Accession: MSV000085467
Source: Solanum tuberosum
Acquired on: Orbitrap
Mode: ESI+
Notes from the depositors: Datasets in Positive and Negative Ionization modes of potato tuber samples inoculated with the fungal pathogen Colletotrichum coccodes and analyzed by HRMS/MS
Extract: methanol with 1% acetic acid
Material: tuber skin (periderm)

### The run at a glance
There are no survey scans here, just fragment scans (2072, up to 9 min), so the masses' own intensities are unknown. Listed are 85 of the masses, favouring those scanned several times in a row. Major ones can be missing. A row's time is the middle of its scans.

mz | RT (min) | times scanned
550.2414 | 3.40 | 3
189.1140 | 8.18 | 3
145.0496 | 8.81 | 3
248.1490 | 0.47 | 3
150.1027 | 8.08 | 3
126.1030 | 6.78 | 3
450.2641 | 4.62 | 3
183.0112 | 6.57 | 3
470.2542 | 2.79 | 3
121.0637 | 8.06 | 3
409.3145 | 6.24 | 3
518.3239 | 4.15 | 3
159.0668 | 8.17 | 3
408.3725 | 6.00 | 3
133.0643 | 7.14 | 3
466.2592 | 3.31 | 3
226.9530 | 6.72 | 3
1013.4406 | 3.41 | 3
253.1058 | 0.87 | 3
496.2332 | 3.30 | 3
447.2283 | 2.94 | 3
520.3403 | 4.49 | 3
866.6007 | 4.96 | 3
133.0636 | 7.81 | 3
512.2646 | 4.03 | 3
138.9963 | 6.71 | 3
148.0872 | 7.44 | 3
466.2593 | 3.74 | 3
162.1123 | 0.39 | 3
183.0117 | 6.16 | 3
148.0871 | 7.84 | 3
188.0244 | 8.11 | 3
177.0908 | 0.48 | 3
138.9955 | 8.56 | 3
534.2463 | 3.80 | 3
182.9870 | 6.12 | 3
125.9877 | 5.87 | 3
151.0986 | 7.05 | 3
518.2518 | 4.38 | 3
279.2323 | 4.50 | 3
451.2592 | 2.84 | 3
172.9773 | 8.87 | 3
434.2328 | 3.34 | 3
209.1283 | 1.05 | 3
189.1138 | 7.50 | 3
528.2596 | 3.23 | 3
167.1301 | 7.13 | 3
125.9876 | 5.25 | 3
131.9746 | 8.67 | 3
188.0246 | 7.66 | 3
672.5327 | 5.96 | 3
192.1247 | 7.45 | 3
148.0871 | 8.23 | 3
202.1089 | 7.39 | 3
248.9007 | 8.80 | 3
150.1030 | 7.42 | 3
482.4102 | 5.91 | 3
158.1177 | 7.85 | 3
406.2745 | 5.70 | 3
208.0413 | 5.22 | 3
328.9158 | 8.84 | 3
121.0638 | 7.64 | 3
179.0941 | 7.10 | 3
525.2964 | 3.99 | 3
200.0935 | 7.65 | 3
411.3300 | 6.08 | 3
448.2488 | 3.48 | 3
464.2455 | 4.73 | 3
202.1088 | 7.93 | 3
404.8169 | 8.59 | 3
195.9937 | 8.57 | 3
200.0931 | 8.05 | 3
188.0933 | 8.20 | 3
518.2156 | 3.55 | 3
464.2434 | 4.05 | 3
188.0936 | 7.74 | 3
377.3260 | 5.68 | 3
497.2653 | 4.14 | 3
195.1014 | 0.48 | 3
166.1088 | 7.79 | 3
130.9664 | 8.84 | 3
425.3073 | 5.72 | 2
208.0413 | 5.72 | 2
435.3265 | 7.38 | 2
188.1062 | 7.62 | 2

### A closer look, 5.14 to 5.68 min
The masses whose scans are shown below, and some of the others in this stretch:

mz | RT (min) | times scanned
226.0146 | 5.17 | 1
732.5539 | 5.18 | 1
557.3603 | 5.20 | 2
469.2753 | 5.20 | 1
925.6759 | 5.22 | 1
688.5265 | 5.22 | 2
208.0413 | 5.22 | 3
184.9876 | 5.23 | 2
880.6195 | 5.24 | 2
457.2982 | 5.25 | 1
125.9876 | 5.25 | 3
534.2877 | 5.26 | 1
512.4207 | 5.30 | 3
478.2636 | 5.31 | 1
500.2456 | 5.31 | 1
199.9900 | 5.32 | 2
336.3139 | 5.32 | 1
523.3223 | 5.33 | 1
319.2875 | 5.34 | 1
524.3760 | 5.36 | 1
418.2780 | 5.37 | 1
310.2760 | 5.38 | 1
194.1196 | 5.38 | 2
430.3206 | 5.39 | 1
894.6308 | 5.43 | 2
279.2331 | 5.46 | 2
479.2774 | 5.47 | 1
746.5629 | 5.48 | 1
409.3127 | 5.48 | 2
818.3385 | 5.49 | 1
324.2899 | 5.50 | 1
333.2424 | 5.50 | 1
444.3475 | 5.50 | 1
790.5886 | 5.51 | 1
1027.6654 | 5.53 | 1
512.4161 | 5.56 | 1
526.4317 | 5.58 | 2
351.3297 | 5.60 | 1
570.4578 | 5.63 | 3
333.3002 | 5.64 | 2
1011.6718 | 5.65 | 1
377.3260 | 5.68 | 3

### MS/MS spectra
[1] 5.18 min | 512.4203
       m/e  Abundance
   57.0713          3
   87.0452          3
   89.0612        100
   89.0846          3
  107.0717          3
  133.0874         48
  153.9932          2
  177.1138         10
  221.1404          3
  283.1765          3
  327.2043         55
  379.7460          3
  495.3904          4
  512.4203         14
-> C26H58NO8+; most likely C26H54O8 as [M+NH4]+. No structure assigned. Likely class: Organooxygen compounds.
Peak assignments: 89.0612 C4H9O2+ | 133.0874 C6H13O3+ | 177.1138 C8H17O4+ | 327.2043 C14H31O8+ | 512.4203 C26H58NO8+ precursor

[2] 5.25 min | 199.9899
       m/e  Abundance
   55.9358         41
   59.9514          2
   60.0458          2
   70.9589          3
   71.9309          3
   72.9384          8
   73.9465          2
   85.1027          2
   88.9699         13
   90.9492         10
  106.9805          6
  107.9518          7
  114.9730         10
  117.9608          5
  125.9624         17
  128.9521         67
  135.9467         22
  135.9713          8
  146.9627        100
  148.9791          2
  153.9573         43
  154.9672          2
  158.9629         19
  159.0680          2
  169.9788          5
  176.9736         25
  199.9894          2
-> Likely inorganic or metal-containing ion.

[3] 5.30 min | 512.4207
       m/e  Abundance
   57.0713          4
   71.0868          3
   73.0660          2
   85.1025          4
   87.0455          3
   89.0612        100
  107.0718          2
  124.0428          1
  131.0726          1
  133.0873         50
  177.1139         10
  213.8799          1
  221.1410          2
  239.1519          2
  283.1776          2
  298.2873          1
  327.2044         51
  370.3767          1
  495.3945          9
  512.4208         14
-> C26H58NO8+; most likely C26H54O8 as [M+NH4]+. No structure assigned. Likely class: Organooxygen compounds.
Peak assignments: 89.0612 C4H9O2+ | 133.0873 C6H13O3+ | 177.1139 C8H17O4+ | 327.2044 C14H31O8+ | 512.4208 C26H58NO8+ precursor

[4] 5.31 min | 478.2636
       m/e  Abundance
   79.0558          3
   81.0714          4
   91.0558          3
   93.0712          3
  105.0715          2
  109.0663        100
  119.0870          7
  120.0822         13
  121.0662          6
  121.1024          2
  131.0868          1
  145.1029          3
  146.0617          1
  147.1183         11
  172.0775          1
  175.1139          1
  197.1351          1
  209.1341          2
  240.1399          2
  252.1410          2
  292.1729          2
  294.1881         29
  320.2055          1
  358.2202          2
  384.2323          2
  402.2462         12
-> Composition C29H36NO5+; not identified further.
Peak assignments: 109.0663 C7H9O+ | 119.0870 C9H11+ | 120.0822 C8H10N+ | 121.0662 C8H9O+ | 147.1183 C11H15+ | 294.1881 C20H24NO+ | 402.2462 C27H32NO2+
Structure candidates for C29H35NO5 [M+H]+, most likely first: 9% Cytochalasin A, C=C1C(C)C2C(Cc3ccccc3)NC(=O)C23OC(=O)C=CC(=O)CCCC(C)CC=CC3C1O | 3% COC(=O)OC12C(=O)NC(Cc3ccccc3)C1C(C)C(C)=CC2C=CCC(C)c1ccc(C)o1 (in silico) | 88% not listed

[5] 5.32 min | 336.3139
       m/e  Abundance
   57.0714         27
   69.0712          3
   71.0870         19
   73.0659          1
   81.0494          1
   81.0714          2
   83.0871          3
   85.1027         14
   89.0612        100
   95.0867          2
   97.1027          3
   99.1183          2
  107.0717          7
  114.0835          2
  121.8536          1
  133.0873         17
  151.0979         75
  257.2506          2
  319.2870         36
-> Triethylene Glycol Monododecyl Ether, CCCCCCCCCCCCOCCOCCOCCO or a close isomer (C18H38O4, [M+NH4]+). Likely class: Organooxygen compounds.
Peak assignments: 85.1027 C6H13+ | 107.0717 C4H11O3+ | 151.0979 C6H15O4+ | 319.2870 C18H39O4+
Structure candidates for C18H38O4 [M+NH4]+, most likely first: 35% Triethylene Glycol Monododecyl Ether, CCCCCCCCCCCCOCCOCCOCCO | 6% 2-[2-[2-(10-methylundecoxy)ethoxy]ethoxy]ethanol, CC(C)CCCCCCCCCOCCOCCOCCO | 5% 2-[2-[2-(3-methylundecoxy)ethoxy]ethoxy]ethanol, CCCCCCCCC(C)CCOCCOCCOCCO | 4% 2-[2-[2-(9-methylundecoxy)ethoxy]ethoxy]ethanol, CCC(C)CCCCCCCCOCCOCCOCCO | 3% 2-[2-[2-(5-methylundecoxy)ethoxy]ethoxy]ethanol, CCCCCCC(C)CCCCOCCOCCOCCO | 47% not listed

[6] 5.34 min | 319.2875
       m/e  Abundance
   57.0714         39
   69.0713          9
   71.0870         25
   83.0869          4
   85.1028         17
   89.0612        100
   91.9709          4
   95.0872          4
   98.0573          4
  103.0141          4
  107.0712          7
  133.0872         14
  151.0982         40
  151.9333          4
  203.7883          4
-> Comes out with scan 5, and the two masses fit one molecule, C18H38O4, as [M+NH4]+ there and [M+H]+ here. From this scan alone: By mass alone: 107.0712 C4H11O3+, 71.0870 C5H11+, 69.0713 C5H9+. No confident formula. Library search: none.

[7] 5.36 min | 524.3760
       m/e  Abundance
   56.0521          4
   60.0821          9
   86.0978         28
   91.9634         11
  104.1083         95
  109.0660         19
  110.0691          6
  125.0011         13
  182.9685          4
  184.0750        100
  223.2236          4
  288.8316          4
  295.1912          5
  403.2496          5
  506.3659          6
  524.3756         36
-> LPC 18:0, C26H55NO7P, [M]+ (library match). (lysophosphatidylcholine).
Peak assignments: 60.0821 C3H10N+ | 86.0978 C5H12N+ | 104.1083 C5H14NO+ | 125.0011 C2H6O4P+ | 524.3756 C26H55NO7P+ precursor

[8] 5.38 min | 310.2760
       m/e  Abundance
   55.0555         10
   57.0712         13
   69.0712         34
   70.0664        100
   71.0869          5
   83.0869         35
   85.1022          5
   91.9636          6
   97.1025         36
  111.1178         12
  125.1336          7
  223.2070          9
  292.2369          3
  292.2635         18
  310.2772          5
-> Ion formula probably C19H36NO2+.
Peak assignments: 55.0555 C4H7+ | 57.0712 C4H9+ | 69.0712 C5H9+ | 70.0664 C4H8N+ | 71.0869 C5H11+ | 83.0869 C6H11+ | 85.1022 C6H13+ | 97.1025 C7H13+ | 111.1178 C8H15+ | 125.1336 C9H17+ | 223.2070 C15H27O+ | 292.2635 C19H34NO+ | 310.2772 C19H36NO2+ precursor

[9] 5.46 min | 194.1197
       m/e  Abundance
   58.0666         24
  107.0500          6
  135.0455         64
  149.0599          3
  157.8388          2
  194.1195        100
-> [M]+ of C11H16NO2; best candidate, uncertain: (4-carboxyphenyl)methyl-trimethylazanium, C[N+](C)(C)Cc1ccc(C(=O)O)cc1.
Peak assignments: 107.0500 C7H7O+ | 135.0455 C8H7O2+ | 194.1195 C11H16NO2+ precursor
Structure candidates for C11H16NO2 [M]+, most likely first: 58% (4-carboxyphenyl)methyl-trimethylazanium, C[N+](C)(C)Cc1ccc(C(=O)O)cc1 | 6% (3-carboxyphenyl)methyl-trimethylazanium, C[N+](C)(C)Cc1cccc(C(=O)O)c1 | 36% not listed

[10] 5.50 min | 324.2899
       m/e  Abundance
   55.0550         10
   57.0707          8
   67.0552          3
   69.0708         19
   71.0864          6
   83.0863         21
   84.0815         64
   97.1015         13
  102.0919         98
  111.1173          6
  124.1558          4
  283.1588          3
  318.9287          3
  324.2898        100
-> Ion formula probably C20H38NO2+.
Peak assignments: 55.0550 C4H7+ | 57.0707 C4H9+ | 69.0708 C5H9+ | 71.0864 C5H11+ | 83.0863 C6H11+ | 84.0815 C5H10N+ | 97.1015 C7H13+ | 102.0919 C5H12NO+ | 111.1173 C8H15+ | 324.2898 C20H38NO2+ precursor

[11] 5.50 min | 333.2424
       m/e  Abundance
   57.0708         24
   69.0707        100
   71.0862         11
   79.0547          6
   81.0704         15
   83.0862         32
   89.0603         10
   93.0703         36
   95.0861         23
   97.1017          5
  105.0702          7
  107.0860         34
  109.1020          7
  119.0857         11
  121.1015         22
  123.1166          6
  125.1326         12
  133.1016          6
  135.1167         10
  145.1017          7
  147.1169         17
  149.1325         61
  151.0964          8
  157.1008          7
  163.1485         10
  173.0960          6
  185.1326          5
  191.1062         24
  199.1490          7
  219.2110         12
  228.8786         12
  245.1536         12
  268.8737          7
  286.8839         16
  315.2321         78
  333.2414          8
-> C21H33O3+; most likely C21H32O3 as [M+H]+. No structure assigned.
Peak assignments: 57.0708 C4H9+ | 69.0707 C5H9+ | 71.0862 C5H11+ | 79.0547 C6H7+ | 81.0704 C6H9+ | 83.0862 C6H11+ | 93.0703 C7H9+ | 95.0861 C7H11+ | 97.1017 C7H13+ | 105.0702 C8H9+ | 107.0860 C8H11+ | 109.1020 C8H13+ | 119.0857 C9H11+ | 121.1015 C9H13+ | 123.1166 C9H15+ | 125.1326 C9H17+ | 133.1016 C10H13+ | 135.1167 C10H15+ | 145.1017 C11H13+ | 147.1169 C11H15+ | 149.1325 C11H17+ | 157.1008 C12H13+ | 163.1485 C12H19+ | 173.0960 C12H13O+ | 185.1326 C14H17+ | 191.1062 C12H15O2+ | 199.1490 C15H19+ | 219.2110 C16H27+ | 245.1536 C16H21O2+ | 315.2321 C21H31O2+ | 333.2414 C21H33O3+ precursor
Structure candidates for C21H32O3 [M+H]+, most likely first: 33% Demethylincisterol A3, CC(C)C(C)C=CC(C)C1CCC2C3=CC(=O)OC3(O)CCC21C | 12% Camphosterol A, CC(C=CC(C)C1CCC2C3=CC(=O)OC3CCC21C)C(C)CO | 5% Fusariumin C, CCC(C)C(C)C=CC(C)C1CCC2=C(C(=O)O)C(=O)CCC21C | 5% Fusosteride A, CC(C)C(C)C=CC(C)C1CCC2=C(CC(=O)O)C(=O)CCC21C | 45% not listed

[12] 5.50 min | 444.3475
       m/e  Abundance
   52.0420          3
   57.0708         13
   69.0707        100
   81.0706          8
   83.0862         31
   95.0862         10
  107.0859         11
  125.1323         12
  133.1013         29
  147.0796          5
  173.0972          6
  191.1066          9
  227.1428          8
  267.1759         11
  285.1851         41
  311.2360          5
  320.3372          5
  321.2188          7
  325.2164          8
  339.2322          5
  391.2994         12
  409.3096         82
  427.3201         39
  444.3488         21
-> Composition C28H46NO3+; not identified further.
Peak assignments: 57.0708 C4H9+ | 69.0707 C5H9+ | 81.0706 C6H9+ | 83.0862 C6H11+ | 95.0862 C7H11+ | 107.0859 C8H11+ | 125.1323 C9H17+ | 133.1013 C10H13+ | 173.0972 C12H13O+ | 191.1066 C12H15O2+ | 227.1428 C16H19O+ | 285.1851 C19H25O2+ | 311.2360 C22H31O+ | 391.2994 C28H39O+ | 409.3096 C28H41O2+ | 427.3201 C28H43O3+ | 444.3488 C28H46NO3+ precursor

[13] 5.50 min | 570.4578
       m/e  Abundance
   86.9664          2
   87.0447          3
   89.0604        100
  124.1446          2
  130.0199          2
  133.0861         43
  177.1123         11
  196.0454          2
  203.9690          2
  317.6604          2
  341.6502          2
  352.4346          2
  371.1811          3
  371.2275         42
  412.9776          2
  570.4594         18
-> C29H64NO9+; most likely C29H60O9 as [M+NH4]+. No structure assigned. Likely class: Organooxygen compounds.
Peak assignments: 89.0604 C4H9O2+ | 133.0861 C6H13O3+ | 177.1123 C8H17O4+ | 371.2275 C16H35O9+ | 570.4594 C29H64NO9+ precursor
Structure candidates for C29H60O9 [M+NH4]+, most likely first: 26% CCCCCCCCCCCC(C)OCCOCCOCCOCCOCCOCCOCCOCCO | 14% CCCCCCCCCCCCCOCCOCCOCCOCCOCCOCCOCCOCCO | 4% CCCCCCCCCCC(CC)OCCOCCOCCOCCOCCOCCOCCOCCO (in silico) | 3% CCCCCCC(CCCCCC)OCCOCCOCCOCCOCCOCCOCCOCCO (in silico) | 53% not listed

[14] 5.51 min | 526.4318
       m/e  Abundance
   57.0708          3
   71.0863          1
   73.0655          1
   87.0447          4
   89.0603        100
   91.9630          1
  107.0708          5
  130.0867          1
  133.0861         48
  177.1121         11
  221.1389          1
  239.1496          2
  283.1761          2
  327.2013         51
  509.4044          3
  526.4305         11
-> C27H60NO8+; most likely C27H56O8 as [M+NH4]+. No structure assigned. Likely class: Organooxygen compounds.
Peak assignments: 107.0708 C4H11O3+ | 327.2013 C14H31O8+ | 526.4305 C27H60NO8+ precursor
Structure candidates for C27H56O8 [M+NH4]+, most likely first: 19% CCCCCCCCCCCCCOCCOCCOCCOCCOCCOCCOCCO | 10% CCCCCCCCCCCC(C)OCCOCCOCCOCCOCCOCCOCCO (in silico) | 71% not listed

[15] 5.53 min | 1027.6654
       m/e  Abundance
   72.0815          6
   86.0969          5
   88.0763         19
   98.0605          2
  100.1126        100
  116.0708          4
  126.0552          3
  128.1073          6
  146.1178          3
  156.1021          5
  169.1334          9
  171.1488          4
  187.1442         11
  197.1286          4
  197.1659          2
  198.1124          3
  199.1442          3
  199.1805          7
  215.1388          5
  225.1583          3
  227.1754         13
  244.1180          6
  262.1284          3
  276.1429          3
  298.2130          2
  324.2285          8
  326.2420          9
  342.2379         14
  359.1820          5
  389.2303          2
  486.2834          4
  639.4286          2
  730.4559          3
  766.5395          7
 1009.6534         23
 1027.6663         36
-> Losses from the precursor: H2O to 1009.6534. By mass alone: 100.1126 C6H14N+, 88.0763 C4H10NO+, 72.0815 C4H10N+. No confident formula. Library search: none.

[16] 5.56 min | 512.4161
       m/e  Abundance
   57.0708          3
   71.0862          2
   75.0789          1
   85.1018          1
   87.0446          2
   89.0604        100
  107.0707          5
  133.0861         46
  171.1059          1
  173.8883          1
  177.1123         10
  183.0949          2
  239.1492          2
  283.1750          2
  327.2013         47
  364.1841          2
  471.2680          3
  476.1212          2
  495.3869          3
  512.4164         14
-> C26H58NO8+; most likely C26H54O8 as [M+NH4]+. No structure assigned. Likely class: Organooxygen compounds.
Peak assignments: 89.0604 C4H9O2+ | 107.0707 C4H11O3+ | 133.0861 C6H13O3+ | 177.1123 C8H17O4+ | 327.2013 C14H31O8+ | 512.4164 C26H58NO8+ precursor

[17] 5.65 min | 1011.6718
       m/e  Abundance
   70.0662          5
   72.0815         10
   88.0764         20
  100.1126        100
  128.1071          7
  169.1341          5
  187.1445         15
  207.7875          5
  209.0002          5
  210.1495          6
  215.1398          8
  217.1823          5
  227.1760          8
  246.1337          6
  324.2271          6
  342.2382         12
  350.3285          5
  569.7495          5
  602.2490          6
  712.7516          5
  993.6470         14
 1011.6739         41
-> By mass alone: 100.1126 C6H14N+, 88.0764 C4H10NO+, 72.0815 C4H10N+. No confident formula. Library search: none.

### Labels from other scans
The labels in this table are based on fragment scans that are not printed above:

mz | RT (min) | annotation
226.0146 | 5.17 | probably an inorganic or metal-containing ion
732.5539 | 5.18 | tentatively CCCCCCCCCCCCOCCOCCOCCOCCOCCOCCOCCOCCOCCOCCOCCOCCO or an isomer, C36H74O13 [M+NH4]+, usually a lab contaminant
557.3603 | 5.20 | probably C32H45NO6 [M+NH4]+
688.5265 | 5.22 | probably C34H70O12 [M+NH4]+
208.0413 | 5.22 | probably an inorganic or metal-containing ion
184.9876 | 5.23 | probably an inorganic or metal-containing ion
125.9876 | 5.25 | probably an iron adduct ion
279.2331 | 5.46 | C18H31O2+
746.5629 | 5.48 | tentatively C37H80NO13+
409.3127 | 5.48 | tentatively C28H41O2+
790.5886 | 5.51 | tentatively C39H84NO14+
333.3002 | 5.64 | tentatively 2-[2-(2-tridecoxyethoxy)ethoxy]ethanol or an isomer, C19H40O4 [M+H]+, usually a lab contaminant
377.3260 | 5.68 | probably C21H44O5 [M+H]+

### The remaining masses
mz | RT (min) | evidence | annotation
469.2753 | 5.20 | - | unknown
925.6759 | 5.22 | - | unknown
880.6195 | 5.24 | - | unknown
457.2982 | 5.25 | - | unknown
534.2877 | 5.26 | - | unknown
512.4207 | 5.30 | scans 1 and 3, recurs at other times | probably C26H54O8 [M+NH4]+ (perhaps background, or a peak's tail)
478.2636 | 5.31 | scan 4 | C29H36NO5+
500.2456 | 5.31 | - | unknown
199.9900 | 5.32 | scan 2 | probably an inorganic or metal-containing ion
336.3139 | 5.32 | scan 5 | Triethylene Glycol Monododecyl Ether or an isomer, C18H38O4 [M+NH4]+, usually a lab contaminant
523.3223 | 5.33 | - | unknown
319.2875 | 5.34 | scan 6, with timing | probably [M+H]+ of the molecule that gives 336.3139 (Triethylene Glycol Monododecyl Ether or an isomer), usually a lab contaminant
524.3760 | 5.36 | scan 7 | putatively LPC 18:0, C26H55NO7P [M]+
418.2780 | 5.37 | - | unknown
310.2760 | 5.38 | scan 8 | tentatively C19H36NO2+
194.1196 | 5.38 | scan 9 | tentatively (4-carboxyphenyl)methyl-trimethylazanium, C11H16NO2 [M]+, usually a lab contaminant
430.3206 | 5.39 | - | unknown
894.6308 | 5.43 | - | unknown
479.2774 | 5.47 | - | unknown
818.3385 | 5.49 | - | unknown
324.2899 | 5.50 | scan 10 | tentatively C20H38NO2+
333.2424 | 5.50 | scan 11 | probably C21H32O3 [M+H]+
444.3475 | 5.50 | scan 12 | C28H46NO3+
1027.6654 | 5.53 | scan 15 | unknown
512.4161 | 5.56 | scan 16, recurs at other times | probably C26H54O8 [M+NH4]+ (perhaps background, or a peak's tail)
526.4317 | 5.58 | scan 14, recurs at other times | probably C27H56O8 [M+NH4]+ (perhaps background, or a peak's tail)
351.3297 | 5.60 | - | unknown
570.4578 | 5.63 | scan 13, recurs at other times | probably C29H60O9 [M+NH4]+ (perhaps background, or a peak's tail)
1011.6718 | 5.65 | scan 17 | unknown

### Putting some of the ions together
- At 5.32 min, 2 masses probably come from one molecule, Triethylene Glycol Monododecyl Ether or an isomer (C18H38O4), usually a lab contaminant: 336.3139 [M+NH4]+ and 319.2875 [M+H]+.